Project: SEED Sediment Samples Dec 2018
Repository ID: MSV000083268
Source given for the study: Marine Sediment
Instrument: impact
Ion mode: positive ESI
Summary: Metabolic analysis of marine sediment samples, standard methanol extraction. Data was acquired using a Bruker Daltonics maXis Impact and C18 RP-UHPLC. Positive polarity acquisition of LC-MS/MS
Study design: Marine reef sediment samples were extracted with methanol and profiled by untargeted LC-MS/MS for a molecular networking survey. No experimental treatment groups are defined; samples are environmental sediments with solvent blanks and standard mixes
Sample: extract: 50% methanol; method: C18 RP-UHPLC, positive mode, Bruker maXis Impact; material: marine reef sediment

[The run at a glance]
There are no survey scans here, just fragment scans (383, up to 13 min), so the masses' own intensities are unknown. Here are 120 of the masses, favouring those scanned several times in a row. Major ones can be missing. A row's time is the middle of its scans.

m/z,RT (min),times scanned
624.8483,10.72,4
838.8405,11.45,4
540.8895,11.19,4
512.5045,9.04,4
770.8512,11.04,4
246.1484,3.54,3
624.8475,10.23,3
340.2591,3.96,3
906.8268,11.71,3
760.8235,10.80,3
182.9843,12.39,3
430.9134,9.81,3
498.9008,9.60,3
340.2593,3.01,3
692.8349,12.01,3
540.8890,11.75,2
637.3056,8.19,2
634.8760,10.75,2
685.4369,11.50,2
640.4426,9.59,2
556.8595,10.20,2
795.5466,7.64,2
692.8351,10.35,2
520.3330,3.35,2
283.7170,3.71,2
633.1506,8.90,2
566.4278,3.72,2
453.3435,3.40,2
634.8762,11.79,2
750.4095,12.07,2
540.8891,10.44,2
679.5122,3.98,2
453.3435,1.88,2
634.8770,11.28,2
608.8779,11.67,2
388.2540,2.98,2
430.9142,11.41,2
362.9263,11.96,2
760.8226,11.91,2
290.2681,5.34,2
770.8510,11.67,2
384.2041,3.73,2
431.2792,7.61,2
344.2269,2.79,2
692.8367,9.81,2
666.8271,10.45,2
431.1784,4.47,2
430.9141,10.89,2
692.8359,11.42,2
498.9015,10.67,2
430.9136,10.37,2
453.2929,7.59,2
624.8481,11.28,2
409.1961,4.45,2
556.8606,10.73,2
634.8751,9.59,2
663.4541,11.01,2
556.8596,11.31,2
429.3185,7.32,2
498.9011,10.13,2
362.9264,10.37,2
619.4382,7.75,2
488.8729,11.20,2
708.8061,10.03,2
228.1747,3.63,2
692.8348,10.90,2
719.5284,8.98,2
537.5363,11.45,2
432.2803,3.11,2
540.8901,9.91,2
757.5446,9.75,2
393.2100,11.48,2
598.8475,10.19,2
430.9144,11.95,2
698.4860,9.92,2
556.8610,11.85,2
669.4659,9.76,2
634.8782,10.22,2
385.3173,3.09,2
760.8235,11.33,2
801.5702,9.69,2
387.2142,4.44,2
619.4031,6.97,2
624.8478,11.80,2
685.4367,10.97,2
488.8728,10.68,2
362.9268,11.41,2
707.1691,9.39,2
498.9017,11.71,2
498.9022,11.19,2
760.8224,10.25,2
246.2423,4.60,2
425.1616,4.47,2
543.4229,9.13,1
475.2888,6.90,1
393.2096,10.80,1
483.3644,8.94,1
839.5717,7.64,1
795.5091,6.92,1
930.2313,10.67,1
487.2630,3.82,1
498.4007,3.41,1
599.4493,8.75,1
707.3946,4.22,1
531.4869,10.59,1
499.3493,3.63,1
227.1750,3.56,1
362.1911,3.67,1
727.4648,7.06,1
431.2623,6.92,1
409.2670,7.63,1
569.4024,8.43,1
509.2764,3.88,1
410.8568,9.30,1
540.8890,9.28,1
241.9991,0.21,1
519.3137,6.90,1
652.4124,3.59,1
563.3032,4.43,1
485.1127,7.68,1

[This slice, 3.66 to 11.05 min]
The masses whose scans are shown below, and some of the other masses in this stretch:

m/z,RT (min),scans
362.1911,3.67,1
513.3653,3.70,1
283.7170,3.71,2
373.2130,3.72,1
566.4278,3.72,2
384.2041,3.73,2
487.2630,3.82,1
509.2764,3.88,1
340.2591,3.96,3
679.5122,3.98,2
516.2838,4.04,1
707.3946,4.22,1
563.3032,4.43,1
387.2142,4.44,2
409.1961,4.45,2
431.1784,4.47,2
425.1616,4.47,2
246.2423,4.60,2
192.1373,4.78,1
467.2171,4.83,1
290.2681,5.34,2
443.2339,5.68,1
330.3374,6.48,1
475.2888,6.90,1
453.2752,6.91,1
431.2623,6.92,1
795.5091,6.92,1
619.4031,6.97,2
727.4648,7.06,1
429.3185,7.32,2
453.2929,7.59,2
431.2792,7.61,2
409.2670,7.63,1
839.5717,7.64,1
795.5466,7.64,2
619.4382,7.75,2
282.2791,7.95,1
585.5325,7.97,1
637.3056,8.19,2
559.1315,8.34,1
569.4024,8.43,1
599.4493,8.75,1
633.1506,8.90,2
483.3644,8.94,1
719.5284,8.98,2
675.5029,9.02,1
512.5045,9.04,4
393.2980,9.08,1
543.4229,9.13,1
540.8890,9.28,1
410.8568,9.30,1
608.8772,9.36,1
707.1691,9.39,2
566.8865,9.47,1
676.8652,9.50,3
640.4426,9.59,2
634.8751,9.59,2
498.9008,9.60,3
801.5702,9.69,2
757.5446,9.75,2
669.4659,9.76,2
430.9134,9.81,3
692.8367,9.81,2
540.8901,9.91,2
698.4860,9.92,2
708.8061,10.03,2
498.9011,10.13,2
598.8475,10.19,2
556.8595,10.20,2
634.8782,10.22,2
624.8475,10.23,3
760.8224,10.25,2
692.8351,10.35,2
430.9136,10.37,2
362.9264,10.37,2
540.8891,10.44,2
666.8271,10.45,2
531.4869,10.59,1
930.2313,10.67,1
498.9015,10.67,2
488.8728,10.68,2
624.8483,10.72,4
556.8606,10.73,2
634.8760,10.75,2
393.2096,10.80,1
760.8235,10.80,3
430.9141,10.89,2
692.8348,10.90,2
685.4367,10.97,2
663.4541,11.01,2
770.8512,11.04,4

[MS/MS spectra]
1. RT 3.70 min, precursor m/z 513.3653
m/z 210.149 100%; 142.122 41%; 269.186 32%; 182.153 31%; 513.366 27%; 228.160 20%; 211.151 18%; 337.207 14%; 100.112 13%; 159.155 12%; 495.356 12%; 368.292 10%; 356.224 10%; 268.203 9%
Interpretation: C26H49N4O6+; most likely C26H48N4O6 as [M+H]+. No structure assigned. Class: Fatty Acyls.
Peak assignments:
100.112: C6H14N+
142.122: C8H16NO+
182.153: C11H20NO+
210.149: C12H20NO2+
228.160: C12H22NO3+
269.186: C14H25N2O3+
337.207: C13H29N4O6+
513.366: C26H49N4O6+ precursor

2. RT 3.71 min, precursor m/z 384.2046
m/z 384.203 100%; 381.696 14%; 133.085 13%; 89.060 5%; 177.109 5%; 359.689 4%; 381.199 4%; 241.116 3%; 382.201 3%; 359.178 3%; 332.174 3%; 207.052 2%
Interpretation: Unknown.

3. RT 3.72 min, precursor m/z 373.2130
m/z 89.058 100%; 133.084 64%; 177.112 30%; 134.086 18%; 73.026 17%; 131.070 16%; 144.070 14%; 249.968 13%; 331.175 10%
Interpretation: Probably not a sample metabolite as such: magnesium adduct ion, MgC17H35NO4S+.

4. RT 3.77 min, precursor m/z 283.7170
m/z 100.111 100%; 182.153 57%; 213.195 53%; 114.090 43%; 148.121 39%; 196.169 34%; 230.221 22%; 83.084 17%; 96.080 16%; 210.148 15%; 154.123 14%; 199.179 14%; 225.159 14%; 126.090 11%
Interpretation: No confident match or formula.

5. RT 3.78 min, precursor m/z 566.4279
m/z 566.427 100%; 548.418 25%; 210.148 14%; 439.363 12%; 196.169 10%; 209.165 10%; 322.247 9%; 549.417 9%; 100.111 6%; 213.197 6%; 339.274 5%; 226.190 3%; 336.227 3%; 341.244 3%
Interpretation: C30H56N5O5+; most likely C30H55N5O5 as [M+H]+. No structure assigned.
Peak assignments:
100.111: C6H14N+
196.169: C12H22NO+
209.165: C12H21N2O+
210.148: C12H20NO2+
213.197: C12H25N2O+
336.227: C18H30N3O3+
339.274: C18H35N4O2+
439.363: C24H47N4O3+
548.418: C30H54N5O4+ (H2O lost)
566.427: C30H56N5O5+ precursor

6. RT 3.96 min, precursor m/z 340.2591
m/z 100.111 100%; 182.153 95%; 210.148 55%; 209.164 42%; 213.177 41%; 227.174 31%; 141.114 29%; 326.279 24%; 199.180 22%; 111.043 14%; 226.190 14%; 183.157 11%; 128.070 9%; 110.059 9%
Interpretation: Tentative composition C18H34N3O3+.
Peak assignments:
100.111: C6H14N+
110.059: C6H8NO+
111.043: C4H5N3O+•
128.070: C6H10NO2+
182.153: C11H20NO+
199.180: C11H23N2O+
209.164: C12H21N2O+
210.148: C12H20NO2+
226.190: C12H24N3O+
227.174: C12H23N2O2+
Chance of each structure for C18H33N3O3 [M+H]+:
O=C1CCCCCNC(=O)CCCCC(=O)NCCCCCCN1 (in silico) (0.23)
something else (0.77)

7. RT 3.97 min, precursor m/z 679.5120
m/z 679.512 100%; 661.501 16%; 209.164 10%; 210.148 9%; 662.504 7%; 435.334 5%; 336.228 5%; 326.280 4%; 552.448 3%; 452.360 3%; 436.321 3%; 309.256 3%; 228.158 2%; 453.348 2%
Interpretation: Tentatively O=C1CCCCC(=O)NCCCCCCNC(=O)CCCCC(=O)NCCCCCCNC(=O)CCCCC(=O)NCCCCCCN1 or a related isomer (C36H66N6O6, [M+H]+). Class: Lactams.
Peak assignments:
209.164: C12H21N2O+
210.148: C12H20NO2+
326.280: C18H36N3O2+
336.228: C18H30N3O3+
435.334: C26H45NO4+•
552.448: C30H58N5O4+
661.501: C36H65N6O5+ (H2O lost)
679.512: C36H67N6O6+ precursor
Chance of each structure for C36H66N6O6 [M+H]+:
O=C1CCCCC(=O)NCCCCCCNC(=O)CCCCC(=O)NCCCCCCNC(=O)CCCCC(=O)NCCCCCCN1 (0.35)
something else (0.65)

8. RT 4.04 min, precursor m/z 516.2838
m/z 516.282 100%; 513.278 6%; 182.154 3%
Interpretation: Tentative composition C22H46NO10S+. A better scan would help confirm this.

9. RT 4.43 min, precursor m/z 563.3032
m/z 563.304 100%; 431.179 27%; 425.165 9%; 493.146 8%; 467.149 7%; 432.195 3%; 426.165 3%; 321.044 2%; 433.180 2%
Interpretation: Tentative composition C25H48NaO12+. Another ion of the same compound would help confirm this.

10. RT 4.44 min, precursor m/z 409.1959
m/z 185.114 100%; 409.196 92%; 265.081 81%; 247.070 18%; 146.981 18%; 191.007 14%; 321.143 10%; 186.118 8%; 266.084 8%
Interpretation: [M+Na]+ of C16H35O8P; best candidate, uncertain: bis[2-(2-butoxyethoxy)ethyl] hydrogen phosphate, CCCCOCCOCCOP(=O)(O)OCCOCCOCCCC. Class: Organic phosphoric acids and derivatives.
Peak assignments:
146.981: C2H5NaO4P+
185.114: C8H18NaO3+
191.007: C4H9NaO5P+
247.070: C8H17NaO5P+
265.081: C8H19NaO6P+
321.143: C12H27NaO6P+ (C4H8O2 lost)
409.196: C16H35NaO8P+ precursor
Chance of each structure for C16H35O8P [M+Na]+:
bis[2-(2-butoxyethoxy)ethyl] hydrogen phosphate, CCCCOCCOCCOP(=O)(O)OCCOCCOCCCC (0.69)
something else (0.31)

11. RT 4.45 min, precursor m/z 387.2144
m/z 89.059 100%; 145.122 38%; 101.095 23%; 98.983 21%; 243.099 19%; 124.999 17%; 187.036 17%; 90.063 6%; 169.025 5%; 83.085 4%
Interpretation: Elutes with scan 10, and the two masses fit one molecule, C16H35O8P, as [M+Na]+ there and [M+H]+ here. Likely bis[2-(2-butoxyethoxy)ethyl] hydrogen phosphate, CCCCOCCOCCOP(=O)(O)OCCOCCOCCCC (C16H35O8P, [M+H]+). Class: Organic phosphoric acids and derivatives.
Peak assignments:
83.085: C6H11+
89.059: C4H9O2+
98.983: H4O4P+
101.095: C6H13O+ (*CCOCCCC)
124.999: C2H6O4P+
145.122: C8H17O2+ (*CCOCCOCCCC)
169.025: C4H10O5P+
187.036: C4H12O6P+
243.099: C8H20O6P+ (*OP(=O)(O)OCCOCCOCCCC)
Chance of each structure for C16H35O8P [M+H]+:
bis[2-(2-butoxyethoxy)ethyl] hydrogen phosphate, CCCCOCCOCCOP(=O)(O)OCCOCCOCCCC (0.70)
something else (0.30)

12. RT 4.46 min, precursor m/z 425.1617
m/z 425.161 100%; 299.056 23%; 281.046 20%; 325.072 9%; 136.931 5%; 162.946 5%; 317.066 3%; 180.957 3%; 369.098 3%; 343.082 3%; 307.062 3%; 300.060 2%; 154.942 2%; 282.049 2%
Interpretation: Reads as metal adduct ion.

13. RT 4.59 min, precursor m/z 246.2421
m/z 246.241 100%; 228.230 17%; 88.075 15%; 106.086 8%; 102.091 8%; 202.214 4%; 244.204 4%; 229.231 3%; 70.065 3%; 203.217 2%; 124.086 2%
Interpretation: Ion formula C14H32NO2+; adduct and structure open. A better scan would help confirm this.

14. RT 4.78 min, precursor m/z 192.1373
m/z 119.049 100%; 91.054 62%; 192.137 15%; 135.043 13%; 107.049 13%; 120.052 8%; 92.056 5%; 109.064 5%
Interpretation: Ion formula C12H18NO+; adduct and structure open.
Peak assignments:
91.054: C7H7+
107.049: C7H7O+ (C5H11N lost)
109.064: C7H9O+ (C5H9N lost)
119.049: C8H7O+ (C4H11N lost)
192.137: C12H18NO+ precursor

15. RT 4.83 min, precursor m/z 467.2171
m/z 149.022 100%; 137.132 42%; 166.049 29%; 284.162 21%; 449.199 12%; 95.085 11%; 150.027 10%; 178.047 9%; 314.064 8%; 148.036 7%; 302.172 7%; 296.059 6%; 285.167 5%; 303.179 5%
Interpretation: C26H31N2O6+; most likely C26H30N2O6 as [M+H]+. No structure assigned.
Peak assignments:
95.085: C7H11+
137.132: C10H17+
149.022: C8H5O3+
166.049: C8H8NO3+
284.162: C15H24O5+•

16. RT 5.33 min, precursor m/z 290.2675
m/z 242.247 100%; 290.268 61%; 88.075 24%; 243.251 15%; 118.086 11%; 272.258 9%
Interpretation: C16H36NO3+; most likely C16H35NO3 as [M+H]+. No structure assigned. Class: Organonitrogen compounds.
Peak assignments:
88.075: C4H10NO+
118.086: C5H12NO2+
242.247: C15H32NO+ (CH4O2 lost)
272.258: C16H34NO2+ (H2O lost)
290.268: C16H36NO3+ precursor
Chance of each structure for C16H35NO3 [M+H]+:
N,N-bis(2-hydroxyethyl)dodecan-1-amine oxide, CCCCCCCCCCCC[N+]([O-])(CCO)CCO (0.46)
something else (0.54)

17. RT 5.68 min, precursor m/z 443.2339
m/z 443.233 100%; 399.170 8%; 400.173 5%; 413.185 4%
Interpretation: Ion formula C28H31N2O3+; adduct and structure open. Class: Benzopyrans.
Peak assignments:
399.170: C25H23N2O3+ (C3H8 lost)
413.185: C26H25N2O3+ (C2H6 lost)
443.233: C28H31N2O3+ precursor

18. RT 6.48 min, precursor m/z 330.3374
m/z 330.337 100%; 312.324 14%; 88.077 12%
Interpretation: Ion formula C20H44NO2+; adduct and structure open. A better scan would help confirm this.

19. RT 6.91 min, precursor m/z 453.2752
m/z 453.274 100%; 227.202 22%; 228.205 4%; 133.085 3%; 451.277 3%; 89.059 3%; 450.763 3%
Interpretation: Tentative composition C27H37N2O4+. A better scan would help confirm this.

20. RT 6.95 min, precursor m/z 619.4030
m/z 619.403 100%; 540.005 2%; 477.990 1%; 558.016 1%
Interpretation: Tentative composition C30H60NaO11+. A better scan would help confirm this.

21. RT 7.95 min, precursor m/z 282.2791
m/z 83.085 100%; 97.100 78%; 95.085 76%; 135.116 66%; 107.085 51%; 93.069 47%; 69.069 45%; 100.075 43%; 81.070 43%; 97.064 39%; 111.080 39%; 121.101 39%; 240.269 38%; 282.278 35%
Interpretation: Tentatively the lipid FA 18:1 amide (C18H35NO, [M+H]+).
Peak assignments:
81.070: C6H9+
83.085: C6H11+
93.069: C7H9+
95.085: C7H11+
97.064: C6H9O+
97.100: C7H13+
100.075: C5H10NO+
107.085: C8H11+
111.080: C7H11O+
121.101: C9H13+
135.116: C10H15+
240.269: C16H34N+ (C2H2O lost)
282.278: C18H36NO+ precursor

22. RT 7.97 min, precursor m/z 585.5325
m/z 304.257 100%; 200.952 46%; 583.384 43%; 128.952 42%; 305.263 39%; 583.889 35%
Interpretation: Appears at about the same time as scan 21, and the two masses fit one molecule, C18H35NO, as [M+H]+ there and [2M+Na]+ here. That would make the ion C36H70N2NaO2+.

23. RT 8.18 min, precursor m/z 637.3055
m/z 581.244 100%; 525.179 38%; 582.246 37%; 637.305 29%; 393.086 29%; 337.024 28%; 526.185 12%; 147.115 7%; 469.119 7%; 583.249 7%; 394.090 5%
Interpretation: Tentative composition C33H51O8P2+.
Peak assignments:
393.086: C15H23O8P2+
525.179: C25H35O8P2+
581.244: C29H43O8P2+ (C4H8 lost)
637.305: C33H51O8P2+ precursor
Chance of each structure for C33H50O8P2 [M+H]+:
CC(C)(C)c1ccc(OP2(=O)OCC3(CO2)COP(=O)(Oc2ccc(C(C)(C)C)cc2C(C)(C)C)OC3)c(C(C)(C)C)c1 (0.47)
something else (0.53)

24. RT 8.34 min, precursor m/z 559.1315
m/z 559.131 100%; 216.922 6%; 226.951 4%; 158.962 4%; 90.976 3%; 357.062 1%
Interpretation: Reads as siloxane background ion. A better scan would help confirm this.

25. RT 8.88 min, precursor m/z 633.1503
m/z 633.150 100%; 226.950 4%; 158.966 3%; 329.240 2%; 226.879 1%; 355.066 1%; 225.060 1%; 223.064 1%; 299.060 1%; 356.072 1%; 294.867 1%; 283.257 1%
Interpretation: Tentative composition C33H31Cl2N4O3S+. A better scan would help confirm this.

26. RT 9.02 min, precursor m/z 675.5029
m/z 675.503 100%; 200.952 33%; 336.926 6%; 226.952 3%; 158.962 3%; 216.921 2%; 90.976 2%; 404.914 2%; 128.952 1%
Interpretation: Reads as inorganic or metal-containing ion.

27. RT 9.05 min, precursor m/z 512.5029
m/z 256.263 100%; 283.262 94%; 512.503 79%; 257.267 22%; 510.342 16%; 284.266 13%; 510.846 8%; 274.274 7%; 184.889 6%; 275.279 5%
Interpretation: Ion formula C32H66NO3+; adduct and structure open. A better scan would help confirm this.
Peak assignments:
256.263: C16H34NO+
274.274: C16H36NO2+
283.262: C18H35O2+
512.503: C32H66NO3+ precursor

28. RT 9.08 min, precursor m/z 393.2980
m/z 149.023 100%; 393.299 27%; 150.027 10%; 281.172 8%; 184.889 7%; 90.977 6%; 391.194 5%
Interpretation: C22H42NaO4+; most likely C22H42O4 as [M+Na]+. No structure assigned.

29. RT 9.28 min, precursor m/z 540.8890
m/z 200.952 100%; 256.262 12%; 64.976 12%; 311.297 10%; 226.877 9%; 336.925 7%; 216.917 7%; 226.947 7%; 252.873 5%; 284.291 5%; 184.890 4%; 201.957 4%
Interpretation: Reads as inorganic or metal-containing ion.

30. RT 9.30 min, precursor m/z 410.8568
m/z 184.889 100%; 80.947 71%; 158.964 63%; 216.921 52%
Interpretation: Reads as inorganic or metal-containing ion.

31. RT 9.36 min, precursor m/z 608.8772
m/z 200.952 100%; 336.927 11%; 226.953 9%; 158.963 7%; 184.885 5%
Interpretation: Reads as inorganic or metal-containing ion.

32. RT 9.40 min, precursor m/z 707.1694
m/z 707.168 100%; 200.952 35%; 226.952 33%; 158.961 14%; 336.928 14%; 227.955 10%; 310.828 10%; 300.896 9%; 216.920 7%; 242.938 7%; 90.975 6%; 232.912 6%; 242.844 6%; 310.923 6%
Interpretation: Reads as siloxane background ion. A better scan would help confirm this.

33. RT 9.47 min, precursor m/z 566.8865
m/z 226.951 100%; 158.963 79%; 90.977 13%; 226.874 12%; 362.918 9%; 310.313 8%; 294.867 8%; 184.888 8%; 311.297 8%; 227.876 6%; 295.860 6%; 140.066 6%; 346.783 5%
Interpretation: Reads as salt cluster ion.

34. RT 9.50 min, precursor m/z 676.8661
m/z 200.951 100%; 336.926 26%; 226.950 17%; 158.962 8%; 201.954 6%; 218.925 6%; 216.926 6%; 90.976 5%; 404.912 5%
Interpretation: Reads as inorganic or metal-containing ion.

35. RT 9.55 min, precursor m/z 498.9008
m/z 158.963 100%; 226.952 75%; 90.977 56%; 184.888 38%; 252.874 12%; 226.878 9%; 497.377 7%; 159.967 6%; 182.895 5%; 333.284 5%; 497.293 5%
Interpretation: Reads as salt cluster ion.

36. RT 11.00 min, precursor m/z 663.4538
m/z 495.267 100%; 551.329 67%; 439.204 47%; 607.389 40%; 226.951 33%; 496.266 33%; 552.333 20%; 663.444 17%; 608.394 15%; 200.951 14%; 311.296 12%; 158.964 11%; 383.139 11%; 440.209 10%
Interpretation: Tris(2,4-di-tert-butylphenyl)phosphate, C42H63O4P, [M+H]+, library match (level 2). SMILES CC(C)(C)c1ccc(OP(=O)(Oc2ccc(C(C)(C)C)cc2C(C)(C)C)Oc2ccc(C(C)(C)C)cc2C(C)(C)C)c(C(C)(C)C)c1.
Peak assignments:
383.139: C22H24O4P+
495.267: C30H40O4P+
551.329: C34H48O4P+
607.389: C38H56O4P+ (C4H8 lost)

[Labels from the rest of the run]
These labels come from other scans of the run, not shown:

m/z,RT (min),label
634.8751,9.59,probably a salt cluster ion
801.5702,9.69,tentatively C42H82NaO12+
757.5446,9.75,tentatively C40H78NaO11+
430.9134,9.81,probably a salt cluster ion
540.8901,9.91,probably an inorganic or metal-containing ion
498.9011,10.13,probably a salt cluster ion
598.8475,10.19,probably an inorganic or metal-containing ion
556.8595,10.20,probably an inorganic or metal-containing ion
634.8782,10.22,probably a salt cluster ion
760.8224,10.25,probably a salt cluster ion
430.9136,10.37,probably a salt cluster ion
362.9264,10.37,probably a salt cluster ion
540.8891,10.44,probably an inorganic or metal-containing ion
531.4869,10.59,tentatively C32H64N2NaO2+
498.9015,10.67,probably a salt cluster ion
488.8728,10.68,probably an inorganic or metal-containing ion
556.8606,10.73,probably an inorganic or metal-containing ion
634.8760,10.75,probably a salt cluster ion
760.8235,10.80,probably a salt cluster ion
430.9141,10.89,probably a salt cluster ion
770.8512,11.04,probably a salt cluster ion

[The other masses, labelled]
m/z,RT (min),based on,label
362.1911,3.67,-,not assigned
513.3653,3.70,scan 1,probably C26H48N4O6 [M+H]+
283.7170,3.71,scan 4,not assigned
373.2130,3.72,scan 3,probably a magnesium adduct ion
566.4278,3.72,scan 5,probably C30H55N5O5 [M+H]+
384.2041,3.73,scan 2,not assigned
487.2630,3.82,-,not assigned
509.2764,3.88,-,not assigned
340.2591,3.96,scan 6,tentatively C18H34N3O3+
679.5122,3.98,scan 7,"tentatively O=C1CCCCC(=O)NCCCCCCNC(=O)CCCCC(=O)NCCCCCCNC(=O)CCCCC(=O)NCCCCCCN1 or an isomer, C36H66N6O6 [M+H]+, usually a lab contaminant"
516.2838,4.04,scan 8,tentatively C22H46NO10S+
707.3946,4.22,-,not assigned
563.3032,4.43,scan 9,tentatively C25H48NaO12+
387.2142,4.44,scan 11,"likely bis[2-(2-butoxyethoxy)ethyl] hydrogen phosphate, C16H35O8P [M+H]+, usually a lab contaminant"
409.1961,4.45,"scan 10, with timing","probably [M+Na]+ of the molecule that gives 387.2142 (C16H35O8P), usually a lab contaminant"
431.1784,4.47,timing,"probably [M+2Na-H]+ of the molecule that gives 387.2142 (C16H35O8P), usually a lab contaminant"
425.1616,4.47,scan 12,probably a metal adduct ion
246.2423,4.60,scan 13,probably C14H32NO2+
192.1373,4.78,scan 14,C12H18NO+
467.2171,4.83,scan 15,probably C26H30N2O6 [M+H]+
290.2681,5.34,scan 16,probably C16H35NO3 [M+H]+
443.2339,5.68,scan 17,C28H31N2O3+
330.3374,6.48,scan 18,probably C20H44NO2+
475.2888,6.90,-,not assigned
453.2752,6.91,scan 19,tentatively C27H37N2O4+
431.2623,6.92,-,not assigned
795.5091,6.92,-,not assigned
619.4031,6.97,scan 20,tentatively C30H60NaO11+
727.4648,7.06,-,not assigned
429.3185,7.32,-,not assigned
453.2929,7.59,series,"probably an ethoxylated polymer, one of a series with steps of C2H4O"
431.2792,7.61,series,"probably an ethoxylated polymer, one of a series with steps of C2H4O"
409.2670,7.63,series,"probably an ethoxylated polymer, one of a series with steps of C2H4O"
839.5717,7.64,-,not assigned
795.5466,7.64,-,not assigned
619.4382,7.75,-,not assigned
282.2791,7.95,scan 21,"tentatively FA 18:1 amide, C18H35NO [M+H]+, usually a lab contaminant"
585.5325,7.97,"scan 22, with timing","probably [2M+Na]+ of the molecule that gives 282.2791 (tentatively FA 18:1 amide), usually a lab contaminant"
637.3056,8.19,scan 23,tentatively C33H51O8P2+
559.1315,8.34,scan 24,probably a siloxane background ion
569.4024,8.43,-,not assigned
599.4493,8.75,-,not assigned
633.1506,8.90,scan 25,tentatively C33H31Cl2N4O3S+
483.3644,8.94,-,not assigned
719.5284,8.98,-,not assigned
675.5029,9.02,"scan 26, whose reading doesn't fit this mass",not assigned
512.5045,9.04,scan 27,probably C32H66NO3+
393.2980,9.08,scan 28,probably C22H42O4 [M+Na]+
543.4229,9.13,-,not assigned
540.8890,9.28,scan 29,probably an inorganic or metal-containing ion
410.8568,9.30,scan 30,probably an inorganic or metal-containing ion
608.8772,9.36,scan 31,probably an inorganic or metal-containing ion
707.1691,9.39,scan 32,probably a siloxane background ion
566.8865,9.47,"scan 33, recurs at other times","probably a salt cluster ion (perhaps background, or a peak's tail)"
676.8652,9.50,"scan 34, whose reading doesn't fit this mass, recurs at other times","not assigned (perhaps background, or a peak's tail)"
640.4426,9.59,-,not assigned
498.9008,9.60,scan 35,probably a salt cluster ion
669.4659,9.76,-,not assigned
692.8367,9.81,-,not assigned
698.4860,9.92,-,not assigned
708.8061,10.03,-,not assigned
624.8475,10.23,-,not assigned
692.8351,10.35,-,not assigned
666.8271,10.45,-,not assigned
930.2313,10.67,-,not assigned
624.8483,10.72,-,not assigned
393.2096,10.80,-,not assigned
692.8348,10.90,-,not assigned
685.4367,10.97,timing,"probably [M+Na]+ of the molecule that gives 663.4541 (putatively Tris(2,4-di-tert-butylphenyl)phosphate), usually a lab contaminant"
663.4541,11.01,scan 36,"putatively Tris(2,4-di-tert-butylphenyl)phosphate, C42H63O4P [M+H]+, usually a lab contaminant"

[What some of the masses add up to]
- At 4.44 min, 3 masses probably come from one molecule, likely bis[2-(2-butoxyethoxy)ethyl] hydrogen phosphate (C16H35O8P), usually a lab contaminant: 387.2142 [M+H]+, 409.1961 [M+Na]+ and 431.1784 [M+2Na-H]+.
- At 7.95 min, 2 masses probably come from one molecule, tentatively FA 18:1 amide (C18H35NO), usually a lab contaminant: 282.2791 [M+H]+ and 585.5325 [2M+Na]+.
- At 11.01 min, 2 masses probably come from one molecule, putatively Tris(2,4-di-tert-butylphenyl)phosphate (C42H63O4P), usually a lab contaminant: 663.4541 [M+H]+ and 685.4367 [M+Na]+.